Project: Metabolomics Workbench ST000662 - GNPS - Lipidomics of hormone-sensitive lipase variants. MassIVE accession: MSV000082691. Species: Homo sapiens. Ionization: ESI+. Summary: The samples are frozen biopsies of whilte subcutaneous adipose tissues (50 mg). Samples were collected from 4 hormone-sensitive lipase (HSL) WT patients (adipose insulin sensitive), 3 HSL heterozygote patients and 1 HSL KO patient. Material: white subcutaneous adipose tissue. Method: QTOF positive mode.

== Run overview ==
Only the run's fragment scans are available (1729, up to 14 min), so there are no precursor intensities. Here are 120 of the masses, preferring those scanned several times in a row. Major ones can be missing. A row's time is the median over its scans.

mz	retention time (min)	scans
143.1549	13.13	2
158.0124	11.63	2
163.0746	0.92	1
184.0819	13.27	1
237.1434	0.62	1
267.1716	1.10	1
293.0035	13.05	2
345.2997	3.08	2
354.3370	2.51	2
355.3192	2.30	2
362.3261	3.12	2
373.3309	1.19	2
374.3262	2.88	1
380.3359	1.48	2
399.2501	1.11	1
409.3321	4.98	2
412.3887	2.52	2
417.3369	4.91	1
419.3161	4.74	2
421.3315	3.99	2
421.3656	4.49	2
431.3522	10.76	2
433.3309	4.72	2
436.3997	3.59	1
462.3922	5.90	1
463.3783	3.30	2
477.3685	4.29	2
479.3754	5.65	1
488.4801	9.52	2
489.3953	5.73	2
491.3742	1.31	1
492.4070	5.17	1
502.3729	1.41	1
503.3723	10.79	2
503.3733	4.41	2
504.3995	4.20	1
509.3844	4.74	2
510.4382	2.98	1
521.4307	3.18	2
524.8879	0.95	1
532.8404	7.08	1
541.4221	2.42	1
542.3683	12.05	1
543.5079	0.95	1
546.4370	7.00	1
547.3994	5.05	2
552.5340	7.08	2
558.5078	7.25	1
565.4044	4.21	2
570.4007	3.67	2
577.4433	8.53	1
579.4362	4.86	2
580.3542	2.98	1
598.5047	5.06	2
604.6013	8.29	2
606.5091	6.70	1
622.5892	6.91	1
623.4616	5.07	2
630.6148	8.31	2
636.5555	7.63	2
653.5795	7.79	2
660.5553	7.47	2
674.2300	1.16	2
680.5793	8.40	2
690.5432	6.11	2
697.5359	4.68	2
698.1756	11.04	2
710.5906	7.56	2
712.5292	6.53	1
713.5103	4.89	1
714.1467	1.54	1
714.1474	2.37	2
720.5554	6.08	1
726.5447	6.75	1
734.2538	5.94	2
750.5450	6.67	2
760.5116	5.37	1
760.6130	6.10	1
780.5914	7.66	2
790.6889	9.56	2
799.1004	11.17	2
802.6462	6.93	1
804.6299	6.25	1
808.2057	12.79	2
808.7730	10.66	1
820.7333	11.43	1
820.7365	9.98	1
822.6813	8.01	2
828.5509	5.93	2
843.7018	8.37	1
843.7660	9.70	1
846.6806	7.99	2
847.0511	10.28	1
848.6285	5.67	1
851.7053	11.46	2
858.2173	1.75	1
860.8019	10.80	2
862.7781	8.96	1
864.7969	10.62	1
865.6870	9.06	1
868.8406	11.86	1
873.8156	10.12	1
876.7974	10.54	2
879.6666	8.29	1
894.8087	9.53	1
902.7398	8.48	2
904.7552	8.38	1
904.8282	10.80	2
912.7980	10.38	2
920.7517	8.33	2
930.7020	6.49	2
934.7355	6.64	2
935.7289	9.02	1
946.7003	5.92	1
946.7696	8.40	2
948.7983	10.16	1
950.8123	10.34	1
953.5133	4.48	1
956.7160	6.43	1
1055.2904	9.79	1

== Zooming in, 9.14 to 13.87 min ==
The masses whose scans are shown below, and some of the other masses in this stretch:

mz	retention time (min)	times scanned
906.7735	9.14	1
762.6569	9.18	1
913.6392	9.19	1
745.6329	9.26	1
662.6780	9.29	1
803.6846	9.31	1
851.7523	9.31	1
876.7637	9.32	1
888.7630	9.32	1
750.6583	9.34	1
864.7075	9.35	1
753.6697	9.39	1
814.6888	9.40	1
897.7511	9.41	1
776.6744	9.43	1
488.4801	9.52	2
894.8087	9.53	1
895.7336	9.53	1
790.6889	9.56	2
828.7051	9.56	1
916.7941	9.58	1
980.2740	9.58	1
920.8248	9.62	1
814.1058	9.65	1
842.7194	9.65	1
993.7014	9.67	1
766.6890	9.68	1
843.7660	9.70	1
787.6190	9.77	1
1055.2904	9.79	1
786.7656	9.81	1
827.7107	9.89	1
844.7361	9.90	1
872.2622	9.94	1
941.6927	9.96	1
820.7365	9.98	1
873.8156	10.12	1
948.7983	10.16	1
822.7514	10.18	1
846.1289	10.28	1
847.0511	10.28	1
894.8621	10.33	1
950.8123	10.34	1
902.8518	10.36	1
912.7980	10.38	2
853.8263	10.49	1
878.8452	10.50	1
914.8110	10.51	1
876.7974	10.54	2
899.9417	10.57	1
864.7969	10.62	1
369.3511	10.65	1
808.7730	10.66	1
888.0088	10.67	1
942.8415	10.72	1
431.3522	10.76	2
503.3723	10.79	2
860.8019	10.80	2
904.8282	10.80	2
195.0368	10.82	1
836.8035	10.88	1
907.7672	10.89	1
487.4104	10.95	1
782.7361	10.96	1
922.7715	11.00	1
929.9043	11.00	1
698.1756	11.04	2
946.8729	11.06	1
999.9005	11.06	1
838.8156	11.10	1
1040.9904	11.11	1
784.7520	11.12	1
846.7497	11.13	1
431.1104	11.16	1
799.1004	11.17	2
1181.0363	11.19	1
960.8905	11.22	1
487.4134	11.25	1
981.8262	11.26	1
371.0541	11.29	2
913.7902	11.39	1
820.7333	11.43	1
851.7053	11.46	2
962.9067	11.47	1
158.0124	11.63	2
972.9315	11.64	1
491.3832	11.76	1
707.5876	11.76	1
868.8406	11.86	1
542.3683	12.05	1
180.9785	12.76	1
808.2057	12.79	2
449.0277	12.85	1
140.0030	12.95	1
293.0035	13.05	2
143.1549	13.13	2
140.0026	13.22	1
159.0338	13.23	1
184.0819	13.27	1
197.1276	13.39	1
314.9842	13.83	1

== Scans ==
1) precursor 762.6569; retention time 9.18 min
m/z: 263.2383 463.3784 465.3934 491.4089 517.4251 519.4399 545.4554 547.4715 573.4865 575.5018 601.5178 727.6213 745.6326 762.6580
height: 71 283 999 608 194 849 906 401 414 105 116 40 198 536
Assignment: triacylglycerol; TG 44:3; C47H84O6; [M+NH4]+.
Assigned peaks: 762.6580 C47H88NO6+ (precursor); 745.6326 C47H85O6+ (loss of NH3); 727.6213 C47H83O5+ (loss of H2O + NH3); 601.5178 C39H69O4+ (loss of C8H19NO2); 575.5018 C37H67O4+ (loss of C10H21NO2); 573.4865 C37H65O4+ (loss of C10H23NO2); 547.4715 C35H63O4+; 545.4554 C35H61O4+; 519.4399 C33H59O4+; 517.4251 C33H57O4+; 491.4089 C31H55O4+; 465.3934 C29H53O4+; 463.3784 C29H51O4+; 263.2383 C18H31O+

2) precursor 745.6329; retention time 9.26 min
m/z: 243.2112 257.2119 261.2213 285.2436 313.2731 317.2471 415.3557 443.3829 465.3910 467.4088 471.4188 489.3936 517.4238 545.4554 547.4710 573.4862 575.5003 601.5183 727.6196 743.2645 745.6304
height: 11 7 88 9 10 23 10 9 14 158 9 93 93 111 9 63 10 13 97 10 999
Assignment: Elutes with scan 1, and together they fit one molecule, C47H84O6, as [M+NH4]+ there and [M+H]+ here. That would make the ion C47H85O6+.
Assigned peaks: 745.6304 C47H85O6+ (precursor); 727.6196 C47H83O5+ (loss of H2O); 601.5183 C39H69O4+ (loss of C8H16O2); 575.5003 C37H67O4+ (loss of C10H18O2); 573.4862 C37H65O4+ (loss of C10H20O2); 547.4710 C35H63O4+ (loss of C12H22O2); 545.4554 C35H61O4+; 517.4238 C33H57O4+; 489.3936 C31H53O4+; 471.4188 C32H55O2+; 467.4088 C29H55O4+; 415.3557 C28H47O2+; 317.2471 C21H33O2+; 313.2731 C19H37O3+; 285.2436 C17H33O3+; 261.2213 C18H29O+; 257.2119 C15H29O3+; 243.2112 C18H27+

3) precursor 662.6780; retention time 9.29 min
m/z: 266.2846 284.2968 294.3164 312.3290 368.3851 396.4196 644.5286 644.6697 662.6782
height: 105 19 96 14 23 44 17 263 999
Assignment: Ion formula C44H88NO2+; adduct and structure open. (p = 0.99). Likely class: Sphingolipids.
Assigned peaks: 662.6782 C44H88NO2+ (precursor); 644.6697 C44H86NO+ (loss of H2O); 396.4196 C26H54NO+; 294.3164 C20H40N+; 284.2968 C18H38NO+; 266.2846 C18H36N+

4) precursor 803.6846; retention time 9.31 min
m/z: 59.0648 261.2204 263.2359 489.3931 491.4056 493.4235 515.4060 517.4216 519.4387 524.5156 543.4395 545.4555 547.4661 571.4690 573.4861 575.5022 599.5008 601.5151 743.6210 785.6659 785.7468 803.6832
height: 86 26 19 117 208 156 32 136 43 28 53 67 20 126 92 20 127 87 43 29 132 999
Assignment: Best ion formula, uncertain: C49H91N2O6+. This ion alone may not settle the call. (p = 0.51).
Assigned peaks: 803.6832 C49H91N2O6+ (precursor); 743.6210 C47H83O6+ (loss of C2H8N2); 601.5151 C34H69N2O6+; 547.4661 C30H63N2O6+; 517.4216 C28H57N2O6+; 515.4060 C28H55N2O6+; 491.4056 C26H55N2O6+; 263.2359 C18H31O+; 261.2204 C18H29O+

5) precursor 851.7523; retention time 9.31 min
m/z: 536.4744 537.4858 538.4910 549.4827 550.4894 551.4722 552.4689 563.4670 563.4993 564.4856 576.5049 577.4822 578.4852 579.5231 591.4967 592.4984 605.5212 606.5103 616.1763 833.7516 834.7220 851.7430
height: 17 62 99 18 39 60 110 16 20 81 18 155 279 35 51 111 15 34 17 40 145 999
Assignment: Best ion formula, uncertain: C52H100NO7+. The selected precursor is its M+1 isotope peak. (p = 0.65)

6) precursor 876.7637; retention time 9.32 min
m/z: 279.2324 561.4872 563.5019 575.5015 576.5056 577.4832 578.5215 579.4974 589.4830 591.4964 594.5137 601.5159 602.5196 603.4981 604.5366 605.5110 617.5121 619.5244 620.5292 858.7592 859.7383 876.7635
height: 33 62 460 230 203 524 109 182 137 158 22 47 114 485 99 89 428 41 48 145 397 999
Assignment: Ion formula C54H102NO7+; adduct and structure open. (p = 0.95). Likely class: Glycerolipids.
Assigned peaks: 876.7635 C54H102NO7+ (precursor); 859.7383 C54H99O7+ (loss of NH3); 858.7592 C54H100NO6+ (loss of H2O); 620.5292 C38H70NO5+; 617.5121 C39H69O5+; 605.5110 C38H69O5+; 603.4981 C38H67O5+; 601.5159 C39H69O4+; 594.5137 C36H68NO5+; 591.4964 C37H67O5+; 589.4830 C37H65O5+; 579.4974 C36H67O5+; 577.4832 C36H65O5+; 575.5015 C37H67O4+; 563.5019 C36H67O4+; 561.4872 C36H65O4+; 279.2324 C18H31O2+

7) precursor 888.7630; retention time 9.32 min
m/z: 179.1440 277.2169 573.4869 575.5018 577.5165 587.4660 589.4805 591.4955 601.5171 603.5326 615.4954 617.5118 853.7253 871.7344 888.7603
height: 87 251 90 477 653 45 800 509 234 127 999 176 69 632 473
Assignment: Likely formula C55H98O7 ([M+NH4]+, ion C55H102NO7+). (p = 0.98). Likely class: Glycerolipids.
Assigned peaks: 888.7603 C55H102NO7+ (precursor); 871.7344 C55H99O7+ (loss of NH3); 853.7253 C55H97O6+ (loss of H2O + NH3); 617.5118 C39H69O5+; 615.4954 C39H67O5+; 603.5326 C39H71O4+; 601.5171 C39H69O4+; 591.4955 C37H67O5+; 589.4805 C37H65O5+; 587.4660 C37H63O5+; 577.5165 C37H69O4+; 575.5018 C37H67O4+; 573.4869 C37H65O4+; 277.2169 C18H29O2+; 179.1440 C12H19O+

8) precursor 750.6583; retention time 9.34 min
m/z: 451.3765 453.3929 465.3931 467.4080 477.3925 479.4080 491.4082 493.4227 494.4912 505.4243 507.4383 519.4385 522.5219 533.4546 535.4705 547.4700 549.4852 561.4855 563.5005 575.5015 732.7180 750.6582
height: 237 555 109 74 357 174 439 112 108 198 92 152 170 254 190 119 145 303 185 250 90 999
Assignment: Ion formula C46H88NO6+; adduct and structure open. (p = 0.99). Likely class: Glycerolipids.
Assigned peaks: 750.6582 C46H88NO6+ (precursor); 575.5015 C37H67O4+ (loss of C9H21NO2); 563.5005 C36H67O4+ (loss of C10H21NO2); 561.4855 C36H65O4+ (loss of C10H23NO2); 549.4852 C35H65O4+; 547.4700 C35H63O4+; 535.4705 C34H63O4+; 533.4546 C34H61O4+; 522.5219 C34H68NO2+; 519.4385 C33H59O4+; 507.4383 C32H59O4+; 505.4243 C32H57O4+; 494.4912 C32H64NO2+; 493.4227 C31H57O4+; 491.4082 C31H55O4+; 479.4080 C30H55O4+; 477.3925 C30H53O4+; 467.4080 C29H55O4+; 465.3931 C29H53O4+; 453.3929 C28H53O4+; 451.3765 C28H51O4+

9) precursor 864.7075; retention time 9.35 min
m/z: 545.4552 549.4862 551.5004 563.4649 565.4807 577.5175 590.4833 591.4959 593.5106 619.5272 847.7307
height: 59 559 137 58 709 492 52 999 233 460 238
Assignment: Best ion formula, uncertain: C55H94NO6+.
Assigned peaks: 619.5272 C39H71O5+; 593.5106 C37H69O5+; 591.4959 C37H67O5+; 577.5175 C37H69O4+; 565.4807 C35H65O5+; 563.4649 C35H63O5+; 551.5004 C35H67O4+; 549.4862 C35H65O4+; 545.4552 C35H61O4+

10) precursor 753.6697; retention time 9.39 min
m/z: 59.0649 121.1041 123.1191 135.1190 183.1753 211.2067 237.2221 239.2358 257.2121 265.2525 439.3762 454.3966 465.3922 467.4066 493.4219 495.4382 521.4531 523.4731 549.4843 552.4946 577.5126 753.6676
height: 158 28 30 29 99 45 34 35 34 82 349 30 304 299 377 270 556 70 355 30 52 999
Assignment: Ion formula C45H89N2O6+; adduct and structure open. This ion alone may not settle the call. (p = 0.93).
Assigned peaks: 753.6676 C45H89N2O6+ (precursor); 577.5126 C32H69N2O6+ (loss of C13H20); 549.4843 C30H65N2O6+; 523.4731 C33H63O4+; 521.4531 C28H61N2O6+; 495.4382 C31H59O4+; 493.4219 C26H57N2O6+; 439.3762 C27H51O4+; 265.2525 C18H33O+; 257.2121 C15H29O3+; 239.2358 C16H31O+; 237.2221 C16H29O+; 211.2067 C14H27O+; 183.1753 C12H23O+

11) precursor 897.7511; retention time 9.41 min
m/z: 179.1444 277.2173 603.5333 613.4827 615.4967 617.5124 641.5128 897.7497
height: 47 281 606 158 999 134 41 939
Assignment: Best ion formula, uncertain: C55H102NaO7+.
Assigned peaks: 897.7497 C55H102NaO7+ (precursor); 641.5128 C39H70NaO5+; 613.4827 C37H66NaO5+; 277.2173 C18H29O2+; 179.1444 C12H19O+

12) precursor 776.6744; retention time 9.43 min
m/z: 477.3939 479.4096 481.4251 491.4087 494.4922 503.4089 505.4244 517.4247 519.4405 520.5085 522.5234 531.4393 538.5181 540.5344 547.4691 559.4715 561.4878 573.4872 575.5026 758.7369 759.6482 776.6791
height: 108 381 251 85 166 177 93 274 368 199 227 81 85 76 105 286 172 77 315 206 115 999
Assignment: Ion formula C48H90NO6+; adduct and structure open. (p = 0.99). Likely class: Glycerolipids.
Assigned peaks: 776.6791 C48H90NO6+ (precursor); 759.6482 C48H87O6+ (loss of NH3); 575.5026 C37H67O4+; 573.4872 C37H65O4+; 561.4878 C36H65O4+; 559.4715 C36H63O4+; 547.4691 C35H63O4+; 540.5344 C34H70NO3+; 538.5181 C34H68NO3+; 531.4393 C34H59O4+; 522.5234 C34H68NO2+; 520.5085 C34H66NO2+; 519.4405 C33H59O4+; 517.4247 C33H57O4+; 505.4244 C32H57O4+; 503.4089 C32H55O4+; 494.4922 C32H64NO2+; 491.4087 C31H55O4+; 481.4251 C30H57O4+; 479.4096 C30H55O4+; 477.3939 C30H53O4+

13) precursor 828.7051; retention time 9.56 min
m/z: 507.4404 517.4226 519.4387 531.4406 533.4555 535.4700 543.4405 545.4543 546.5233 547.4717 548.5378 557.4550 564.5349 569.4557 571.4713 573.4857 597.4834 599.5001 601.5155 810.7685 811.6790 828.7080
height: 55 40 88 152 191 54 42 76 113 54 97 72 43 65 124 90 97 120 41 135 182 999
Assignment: Ion formula C52H94NO6+; adduct and structure open. (p = 0.97). Likely class: Glycerolipids.
Assigned peaks: 828.7080 C52H94NO6+ (precursor); 811.6790 C52H91O6+ (loss of NH3); 599.5001 C39H67O4+; 573.4857 C37H65O4+; 571.4713 C37H63O4+; 569.4557 C37H61O4+; 564.5349 C36H70NO3+; 557.4550 C36H61O4+; 548.5378 C36H70NO2+; 547.4717 C35H63O4+; 546.5233 C36H68NO2+; 545.4543 C35H61O4+; 543.4405 C35H59O4+; 535.4700 C34H63O4+; 533.4555 C34H61O4+; 531.4406 C34H59O4+; 519.4387 C33H59O4+; 517.4226 C33H57O4+; 507.4404 C32H59O4+

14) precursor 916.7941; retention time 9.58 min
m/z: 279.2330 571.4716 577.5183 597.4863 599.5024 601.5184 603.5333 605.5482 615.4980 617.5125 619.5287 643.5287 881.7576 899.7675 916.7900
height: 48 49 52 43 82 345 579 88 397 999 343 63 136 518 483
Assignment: Likely formula C57H102O7 ([M+NH4]+, ion C57H106NO7+). (p = 0.99). Likely class: Glycerolipids.
Assigned peaks: 916.7900 C57H106NO7+ (precursor); 899.7675 C57H103O7+ (loss of NH3); 881.7576 C57H101O6+ (loss of H2O + NH3); 643.5287 C41H71O5+; 619.5287 C39H71O5+; 617.5125 C39H69O5+; 615.4980 C39H67O5+; 605.5482 C39H73O4+; 603.5333 C39H71O4+; 601.5184 C39H69O4+; 599.5024 C39H67O4+; 577.5183 C37H69O4+; 571.4716 C37H63O4+; 279.2330 C18H31O2+

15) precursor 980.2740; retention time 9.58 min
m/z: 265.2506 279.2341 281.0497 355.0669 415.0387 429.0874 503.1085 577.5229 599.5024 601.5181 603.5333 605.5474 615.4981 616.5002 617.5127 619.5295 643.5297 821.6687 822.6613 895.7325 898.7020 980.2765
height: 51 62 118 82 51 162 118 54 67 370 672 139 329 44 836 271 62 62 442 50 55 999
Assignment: Likely siloxane background ion. A better scan would help confirm this. (p = 0.93)

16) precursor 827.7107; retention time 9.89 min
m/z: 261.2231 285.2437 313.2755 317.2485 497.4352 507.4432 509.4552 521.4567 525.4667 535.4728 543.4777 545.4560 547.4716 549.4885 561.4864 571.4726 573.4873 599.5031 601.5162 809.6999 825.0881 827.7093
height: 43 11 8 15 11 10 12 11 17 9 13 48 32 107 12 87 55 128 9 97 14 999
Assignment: Best ion formula, uncertain: C53H95O6+.
Assigned peaks: 827.7093 C53H95O6+ (precursor); 809.6999 C53H93O5+ (loss of H2O); 601.5162 C39H69O4+; 599.5031 C39H67O4+; 573.4873 C37H65O4+; 571.4726 C37H63O4+; 561.4864 C36H65O4+; 549.4885 C35H65O4+; 547.4716 C35H63O4+; 545.4560 C35H61O4+; 543.4777 C36H63O3+; 535.4728 C34H63O4+; 525.4667 C36H61O2+; 521.4567 C33H61O4+; 509.4552 C32H61O4+; 507.4432 C32H59O4+; 497.4352 C34H57O2+; 317.2485 C21H33O2+; 313.2755 C19H37O3+; 285.2437 C17H33O3+; 261.2231 C18H29O+

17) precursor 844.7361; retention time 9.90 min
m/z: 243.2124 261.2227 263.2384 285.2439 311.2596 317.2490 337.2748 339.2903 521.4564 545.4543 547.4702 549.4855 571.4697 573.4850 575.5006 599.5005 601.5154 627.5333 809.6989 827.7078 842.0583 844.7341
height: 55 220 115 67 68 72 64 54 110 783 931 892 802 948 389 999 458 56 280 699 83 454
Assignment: Lipid: TG 50:4 (C53H94O6, [M+NH4]+).
Assigned peaks: 844.7341 C53H98NO6+ (precursor); 827.7078 C53H95O6+ (loss of NH3); 809.6989 C53H93O5+ (loss of H2O + NH3); 627.5333 C41H71O4+; 599.5005 C39H67O4+; 575.5006 C37H67O4+; 573.4850 C37H65O4+; 571.4697 C37H63O4+; 549.4855 C35H65O4+; 547.4702 C35H63O4+; 545.4543 C35H61O4+; 521.4564 C33H61O4+; 339.2903 C21H39O3+; 337.2748 C21H37O3+; 317.2490 C21H33O2+; 311.2596 C19H35O3+; 285.2439 C17H33O3+; 263.2384 C18H31O+; 261.2227 C18H29O+; 243.2124 C18H27+

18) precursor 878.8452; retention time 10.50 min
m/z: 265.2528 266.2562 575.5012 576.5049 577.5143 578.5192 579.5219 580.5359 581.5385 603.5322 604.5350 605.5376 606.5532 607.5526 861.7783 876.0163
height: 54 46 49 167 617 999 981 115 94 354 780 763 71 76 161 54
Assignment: Best ion formula, uncertain: C56H112NO5+. Much of the strong signal is not assigned to this ion.

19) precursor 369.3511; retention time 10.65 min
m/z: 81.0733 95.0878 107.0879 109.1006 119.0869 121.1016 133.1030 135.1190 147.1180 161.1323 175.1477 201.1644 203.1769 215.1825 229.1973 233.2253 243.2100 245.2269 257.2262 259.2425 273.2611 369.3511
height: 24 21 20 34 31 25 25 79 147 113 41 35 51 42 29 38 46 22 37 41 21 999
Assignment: [M+H-H2O]+ of C27H46O; a weak lead is Cholesterol, CC(C)CCCC(C)C1CCC2C3CC=C4CC(O)CCC4(C)C3CCC12C or something close to it. (p = 0.60). Likely class: Steroids and steroid derivatives.
Assigned peaks: 369.3511 C27H45+ (precursor); 259.2425 C19H31+ (loss of C8H14); 257.2262 C19H29+ (loss of C8H16); 245.2269 C18H29+ (loss of C9H16); 243.2100 C18H27+ (loss of C9H18); 233.2253 C17H29+ (loss of C10H16); 201.1644 C15H21+ (loss of C12H24); 175.1477 C13H19+ (loss of C14H26); 161.1323 C12H17+; 147.1180 C11H15+; 121.1016 C9H13+; 109.1006 C8H13+
Candidates for C27H46O [M+H-H2O]+, with the chance of each: Cholesterol, CC(C)CCCC(C)C1CCC2C3CC=C4CC(O)CCC4(C)C3CCC12C (0.30); not listed (0.70)

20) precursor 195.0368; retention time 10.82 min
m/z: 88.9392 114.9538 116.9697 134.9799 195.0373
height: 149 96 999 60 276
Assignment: Likely inorganic or metal-containing ion. (p = 0.80)

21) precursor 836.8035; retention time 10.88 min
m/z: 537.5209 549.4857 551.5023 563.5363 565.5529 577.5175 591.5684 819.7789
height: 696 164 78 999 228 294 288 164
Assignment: Best ion formula, uncertain: C53H106NO5+. This ion alone may not settle the call.

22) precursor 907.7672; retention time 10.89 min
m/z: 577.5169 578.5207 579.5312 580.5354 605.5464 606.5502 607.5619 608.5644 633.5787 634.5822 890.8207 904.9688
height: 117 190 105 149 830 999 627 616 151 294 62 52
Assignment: Ion formula C57H104NaO6+; adduct and structure open. This ion alone may not settle the call.

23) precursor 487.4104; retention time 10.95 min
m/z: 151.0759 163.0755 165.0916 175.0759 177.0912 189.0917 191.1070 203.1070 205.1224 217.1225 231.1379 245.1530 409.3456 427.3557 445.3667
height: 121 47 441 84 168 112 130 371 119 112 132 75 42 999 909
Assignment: Best ion formula, uncertain: C32H55O3+. (p = 0.80).
Assigned peaks: 445.3667 C29H49O3+ (loss of C3H6); 427.3557 C29H47O2+ (loss of C3H8O); 409.3456 C29H45O+; 245.1530 C16H21O2+; 231.1379 C15H19O2+; 217.1225 C14H17O2+; 205.1224 C13H17O2+; 203.1070 C13H15O2+; 191.1070 C12H15O2+; 189.0917 C12H13O2+; 177.0912 C11H13O2+; 175.0759 C11H11O2+; 165.0916 C10H13O2+; 163.0755 C10H11O2+; 151.0759 C9H11O2+
Candidates for C32H54O3 [M+H]+, with the chance of each: C=CCOCc1c(O)c(C)c(C)c2c1CCC(C)(CCCC(C)CCCC(C)CCCC(C)C)O2 (0.21); Cc1c(C)c2c(c(C)c1OCC1CO1)CCC(C)(CCCC(C)CCCC(C)CCCC(C)C)O2 (0.19); Cc1c(C)c2c(c(C)c1O)CC(CC1CO1)C(C)(CCCC(C)CCCC(C)CCCC(C)C)O2 (0.08); Cc1c(C)c2c(c(C)c1O)CC(OC1CC1)C(C)(CCCC(C)CCCC(C)CCCC(C)C)O2 (0.06); not listed (0.46)

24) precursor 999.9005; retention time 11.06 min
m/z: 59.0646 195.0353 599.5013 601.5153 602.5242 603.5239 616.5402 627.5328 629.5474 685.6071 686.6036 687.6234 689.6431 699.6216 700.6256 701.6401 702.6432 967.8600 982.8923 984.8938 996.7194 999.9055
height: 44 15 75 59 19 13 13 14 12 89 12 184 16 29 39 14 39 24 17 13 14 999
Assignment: Best ion formula, uncertain: C63H119N2O6+. This ion alone may not settle the call. (p = 0.69).
Assigned peaks: 999.9055 C63H119N2O6+ (precursor); 967.8600 C62H113NO6+•; 702.6432 C45H84NO4+; 701.6401 C41H85N2O6+; 700.6256 C45H82NO4+; 699.6216 C41H83N2O6+; 687.6234 C40H83N2O6+; 685.6071 C40H81N2O6+; 601.5153 C34H69N2O6+

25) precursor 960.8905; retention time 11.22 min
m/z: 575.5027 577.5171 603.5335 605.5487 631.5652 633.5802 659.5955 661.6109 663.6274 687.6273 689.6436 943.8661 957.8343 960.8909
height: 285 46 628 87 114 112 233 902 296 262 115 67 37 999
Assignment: [M+NH4]+ of TG 58:2, C61H114O6 (rule-based lipid annotation). Only the total of carbons and double bonds is known.
Assigned peaks: 960.8909 C61H118NO6+ (precursor); 943.8661 C61H115O6+ (loss of NH3); 689.6436 C45H85O4+; 687.6273 C45H83O4+; 663.6274 C43H83O4+; 661.6109 C43H81O4+; 659.5955 C43H79O4+; 633.5802 C41H77O4+; 631.5652 C41H75O4+; 605.5487 C39H73O4+; 603.5335 C39H71O4+; 577.5171 C37H69O4+; 575.5027 C37H67O4+

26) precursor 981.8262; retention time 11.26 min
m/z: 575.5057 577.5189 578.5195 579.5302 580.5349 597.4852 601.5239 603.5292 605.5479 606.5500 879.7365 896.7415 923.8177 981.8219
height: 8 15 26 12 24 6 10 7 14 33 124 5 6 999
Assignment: Appears at about the same time as scan 25, and the two masses fit one molecule, C61H114O6, as [M+NH4]+ there and [M+K]+ here. The ion is then C61H114KO6+.
Assigned peaks: 981.8219 C61H114KO6+ (precursor); 923.8177 C59H112KO4+ (loss of C2H2O2); 879.7365 C59H100KO2+; 606.5500 C41H75K+•; 605.5479 C39H73O4+; 603.5292 C41H72K+; 601.5239 C39H69O4+; 597.4852 C34H70KO5+; 579.5302 C39H72K+; 578.5195 C39H71K+•; 577.5189 C37H69O4+; 575.5057 C37H67O4+

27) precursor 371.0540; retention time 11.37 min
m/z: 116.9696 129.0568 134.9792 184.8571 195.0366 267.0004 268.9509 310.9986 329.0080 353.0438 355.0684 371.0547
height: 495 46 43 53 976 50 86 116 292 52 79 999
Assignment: Likely metal adduct ion. (p = 0.78)

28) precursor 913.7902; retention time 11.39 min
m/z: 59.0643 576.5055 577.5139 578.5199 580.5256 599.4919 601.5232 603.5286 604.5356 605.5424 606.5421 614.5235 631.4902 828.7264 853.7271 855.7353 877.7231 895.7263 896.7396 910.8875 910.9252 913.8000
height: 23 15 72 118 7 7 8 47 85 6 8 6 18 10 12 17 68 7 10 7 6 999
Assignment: Best ion formula, uncertain: C57H110KO5+. This ion alone may not settle the call.

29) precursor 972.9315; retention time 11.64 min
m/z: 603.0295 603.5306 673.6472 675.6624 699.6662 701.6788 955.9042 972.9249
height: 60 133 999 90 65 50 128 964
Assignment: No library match. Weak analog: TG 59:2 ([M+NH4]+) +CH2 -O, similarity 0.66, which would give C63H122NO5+. No confident formula.

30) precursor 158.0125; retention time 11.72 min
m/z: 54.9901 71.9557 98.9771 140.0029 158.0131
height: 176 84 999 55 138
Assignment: Likely inorganic or metal-containing ion. (p = 0.80)

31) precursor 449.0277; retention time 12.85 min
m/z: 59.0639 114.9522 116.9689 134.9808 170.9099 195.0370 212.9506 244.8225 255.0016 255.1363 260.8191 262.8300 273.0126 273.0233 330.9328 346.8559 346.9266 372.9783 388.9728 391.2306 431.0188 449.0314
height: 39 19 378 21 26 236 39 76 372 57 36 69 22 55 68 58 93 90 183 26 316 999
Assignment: Likely inorganic or metal-containing ion. (p = 0.80)

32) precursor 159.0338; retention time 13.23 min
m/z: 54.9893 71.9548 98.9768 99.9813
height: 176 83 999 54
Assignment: Likely inorganic or metal-containing ion. (p = 0.80)

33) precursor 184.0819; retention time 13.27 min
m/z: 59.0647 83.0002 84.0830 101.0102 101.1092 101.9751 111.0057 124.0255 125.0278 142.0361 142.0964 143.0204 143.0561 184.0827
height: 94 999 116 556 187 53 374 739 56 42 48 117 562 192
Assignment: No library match. No confident formula.

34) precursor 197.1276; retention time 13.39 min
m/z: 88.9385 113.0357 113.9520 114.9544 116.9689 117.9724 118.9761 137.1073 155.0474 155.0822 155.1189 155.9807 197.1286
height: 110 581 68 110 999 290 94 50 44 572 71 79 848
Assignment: Best ion formula, uncertain: C10H17N2O2+. This ion alone may not settle the call.

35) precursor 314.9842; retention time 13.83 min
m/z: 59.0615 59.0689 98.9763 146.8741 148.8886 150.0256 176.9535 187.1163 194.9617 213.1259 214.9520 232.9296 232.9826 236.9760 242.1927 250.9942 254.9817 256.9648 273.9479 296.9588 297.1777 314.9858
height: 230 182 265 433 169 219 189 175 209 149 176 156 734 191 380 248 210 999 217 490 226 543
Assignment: Likely inorganic or metal-containing ion. (p = 0.80)

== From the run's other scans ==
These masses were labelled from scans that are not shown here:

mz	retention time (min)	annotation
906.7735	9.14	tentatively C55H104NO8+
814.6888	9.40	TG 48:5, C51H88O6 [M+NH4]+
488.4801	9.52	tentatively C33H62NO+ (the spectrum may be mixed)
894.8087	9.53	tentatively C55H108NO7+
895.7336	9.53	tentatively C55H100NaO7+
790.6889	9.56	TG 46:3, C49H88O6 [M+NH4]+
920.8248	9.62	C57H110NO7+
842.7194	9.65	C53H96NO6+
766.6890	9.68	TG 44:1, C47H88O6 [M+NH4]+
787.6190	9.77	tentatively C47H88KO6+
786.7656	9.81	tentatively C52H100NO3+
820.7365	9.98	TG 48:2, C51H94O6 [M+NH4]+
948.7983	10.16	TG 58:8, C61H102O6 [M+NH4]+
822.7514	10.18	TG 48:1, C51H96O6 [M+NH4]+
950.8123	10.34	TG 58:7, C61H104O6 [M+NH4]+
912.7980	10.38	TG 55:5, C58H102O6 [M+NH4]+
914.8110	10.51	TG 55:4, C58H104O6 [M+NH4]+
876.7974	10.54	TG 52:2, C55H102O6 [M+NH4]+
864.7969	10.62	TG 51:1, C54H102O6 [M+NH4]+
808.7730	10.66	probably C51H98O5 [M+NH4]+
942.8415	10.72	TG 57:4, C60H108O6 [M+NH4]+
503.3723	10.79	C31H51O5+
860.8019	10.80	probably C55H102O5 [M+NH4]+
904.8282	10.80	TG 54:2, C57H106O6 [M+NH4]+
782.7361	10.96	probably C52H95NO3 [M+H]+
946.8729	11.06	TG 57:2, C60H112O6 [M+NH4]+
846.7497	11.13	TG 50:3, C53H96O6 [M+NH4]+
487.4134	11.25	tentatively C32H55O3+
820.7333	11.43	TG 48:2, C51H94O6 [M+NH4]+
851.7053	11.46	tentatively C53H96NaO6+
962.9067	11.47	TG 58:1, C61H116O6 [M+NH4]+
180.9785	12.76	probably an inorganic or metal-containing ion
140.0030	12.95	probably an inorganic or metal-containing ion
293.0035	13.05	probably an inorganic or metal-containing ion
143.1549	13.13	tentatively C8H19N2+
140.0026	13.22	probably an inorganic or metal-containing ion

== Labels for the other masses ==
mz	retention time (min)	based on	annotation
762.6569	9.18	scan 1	TG 44:3, C47H84O6 [M+NH4]+
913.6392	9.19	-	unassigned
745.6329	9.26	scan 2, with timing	probably [M+H]+ of the molecule that gives 762.6569 (TG 44:3)
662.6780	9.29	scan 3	C44H88NO2+
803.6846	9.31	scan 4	tentatively C49H91N2O6+
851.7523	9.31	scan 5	perhaps an isotope peak of C52H100NO7+
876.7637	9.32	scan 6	C54H102NO7+
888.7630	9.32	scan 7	probably C55H98O7 [M+NH4]+
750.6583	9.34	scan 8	C46H88NO6+
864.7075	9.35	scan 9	tentatively C55H94NO6+
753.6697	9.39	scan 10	probably C45H89N2O6+
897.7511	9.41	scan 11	tentatively C55H102NaO7+
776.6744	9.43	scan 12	C48H90NO6+
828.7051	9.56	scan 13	C52H94NO6+
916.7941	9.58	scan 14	probably C57H102O7 [M+NH4]+
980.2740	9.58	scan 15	probably a siloxane background ion
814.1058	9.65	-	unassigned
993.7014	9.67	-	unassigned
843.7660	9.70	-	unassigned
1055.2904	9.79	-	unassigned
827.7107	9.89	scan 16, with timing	probably [M+H]+ of the molecule that gives 844.7361 (TG 50:4)
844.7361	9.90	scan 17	TG 50:4, C53H94O6 [M+NH4]+
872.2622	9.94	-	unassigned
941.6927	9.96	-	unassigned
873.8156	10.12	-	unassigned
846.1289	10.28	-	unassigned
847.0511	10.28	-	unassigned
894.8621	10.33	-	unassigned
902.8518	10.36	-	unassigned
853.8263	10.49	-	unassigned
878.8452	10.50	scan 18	tentatively C56H112NO5+ (the spectrum may be mixed)
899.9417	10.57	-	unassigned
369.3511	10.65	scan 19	tentatively Cholesterol or an isomer, C27H46O [M+H-H2O]+
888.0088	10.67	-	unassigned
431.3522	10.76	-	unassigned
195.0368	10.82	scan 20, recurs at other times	probably an inorganic or metal-containing ion (perhaps background, or a peak's tail)
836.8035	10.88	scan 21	tentatively C53H106NO5+
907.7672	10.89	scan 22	probably C57H104NaO6+
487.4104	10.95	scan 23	tentatively C32H55O3+
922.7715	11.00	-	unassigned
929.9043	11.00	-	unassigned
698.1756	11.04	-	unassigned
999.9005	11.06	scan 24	tentatively C63H119N2O6+
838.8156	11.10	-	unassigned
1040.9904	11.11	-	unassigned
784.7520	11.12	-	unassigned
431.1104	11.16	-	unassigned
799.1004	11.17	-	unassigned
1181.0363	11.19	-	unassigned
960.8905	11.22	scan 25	TG 58:2, C61H114O6 [M+NH4]+
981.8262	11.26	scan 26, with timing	probably [M+K]+ of the molecule that gives 960.8905 (TG 58:2)
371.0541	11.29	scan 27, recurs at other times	probably a metal adduct ion (perhaps background, or a peak's tail)
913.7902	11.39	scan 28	tentatively C57H110KO5+
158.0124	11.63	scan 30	probably an inorganic or metal-containing ion
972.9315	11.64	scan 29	unassigned
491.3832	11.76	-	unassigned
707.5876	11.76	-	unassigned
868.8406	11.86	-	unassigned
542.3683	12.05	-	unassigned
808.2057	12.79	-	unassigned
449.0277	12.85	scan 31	probably an inorganic or metal-containing ion
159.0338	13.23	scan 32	probably an inorganic or metal-containing ion
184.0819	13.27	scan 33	unassigned
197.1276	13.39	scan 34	tentatively C10H17N2O2+
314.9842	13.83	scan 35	probably an inorganic or metal-containing ion

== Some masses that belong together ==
- At 9.18 min, 2 masses probably come from one molecule, TG 44:3 (C47H84O6): 762.6569 [M+NH4]+ and 745.6329 [M+H]+.
- At 9.90 min, 2 masses probably come from one molecule, TG 50:4 (C53H94O6): 844.7361 [M+NH4]+ and 827.7107 [M+H]+.
- At 11.22 min, 2 masses probably come from one molecule, TG 58:2 (C61H114O6): 960.8905 [M+NH4]+ and 981.8262 [M+K]+.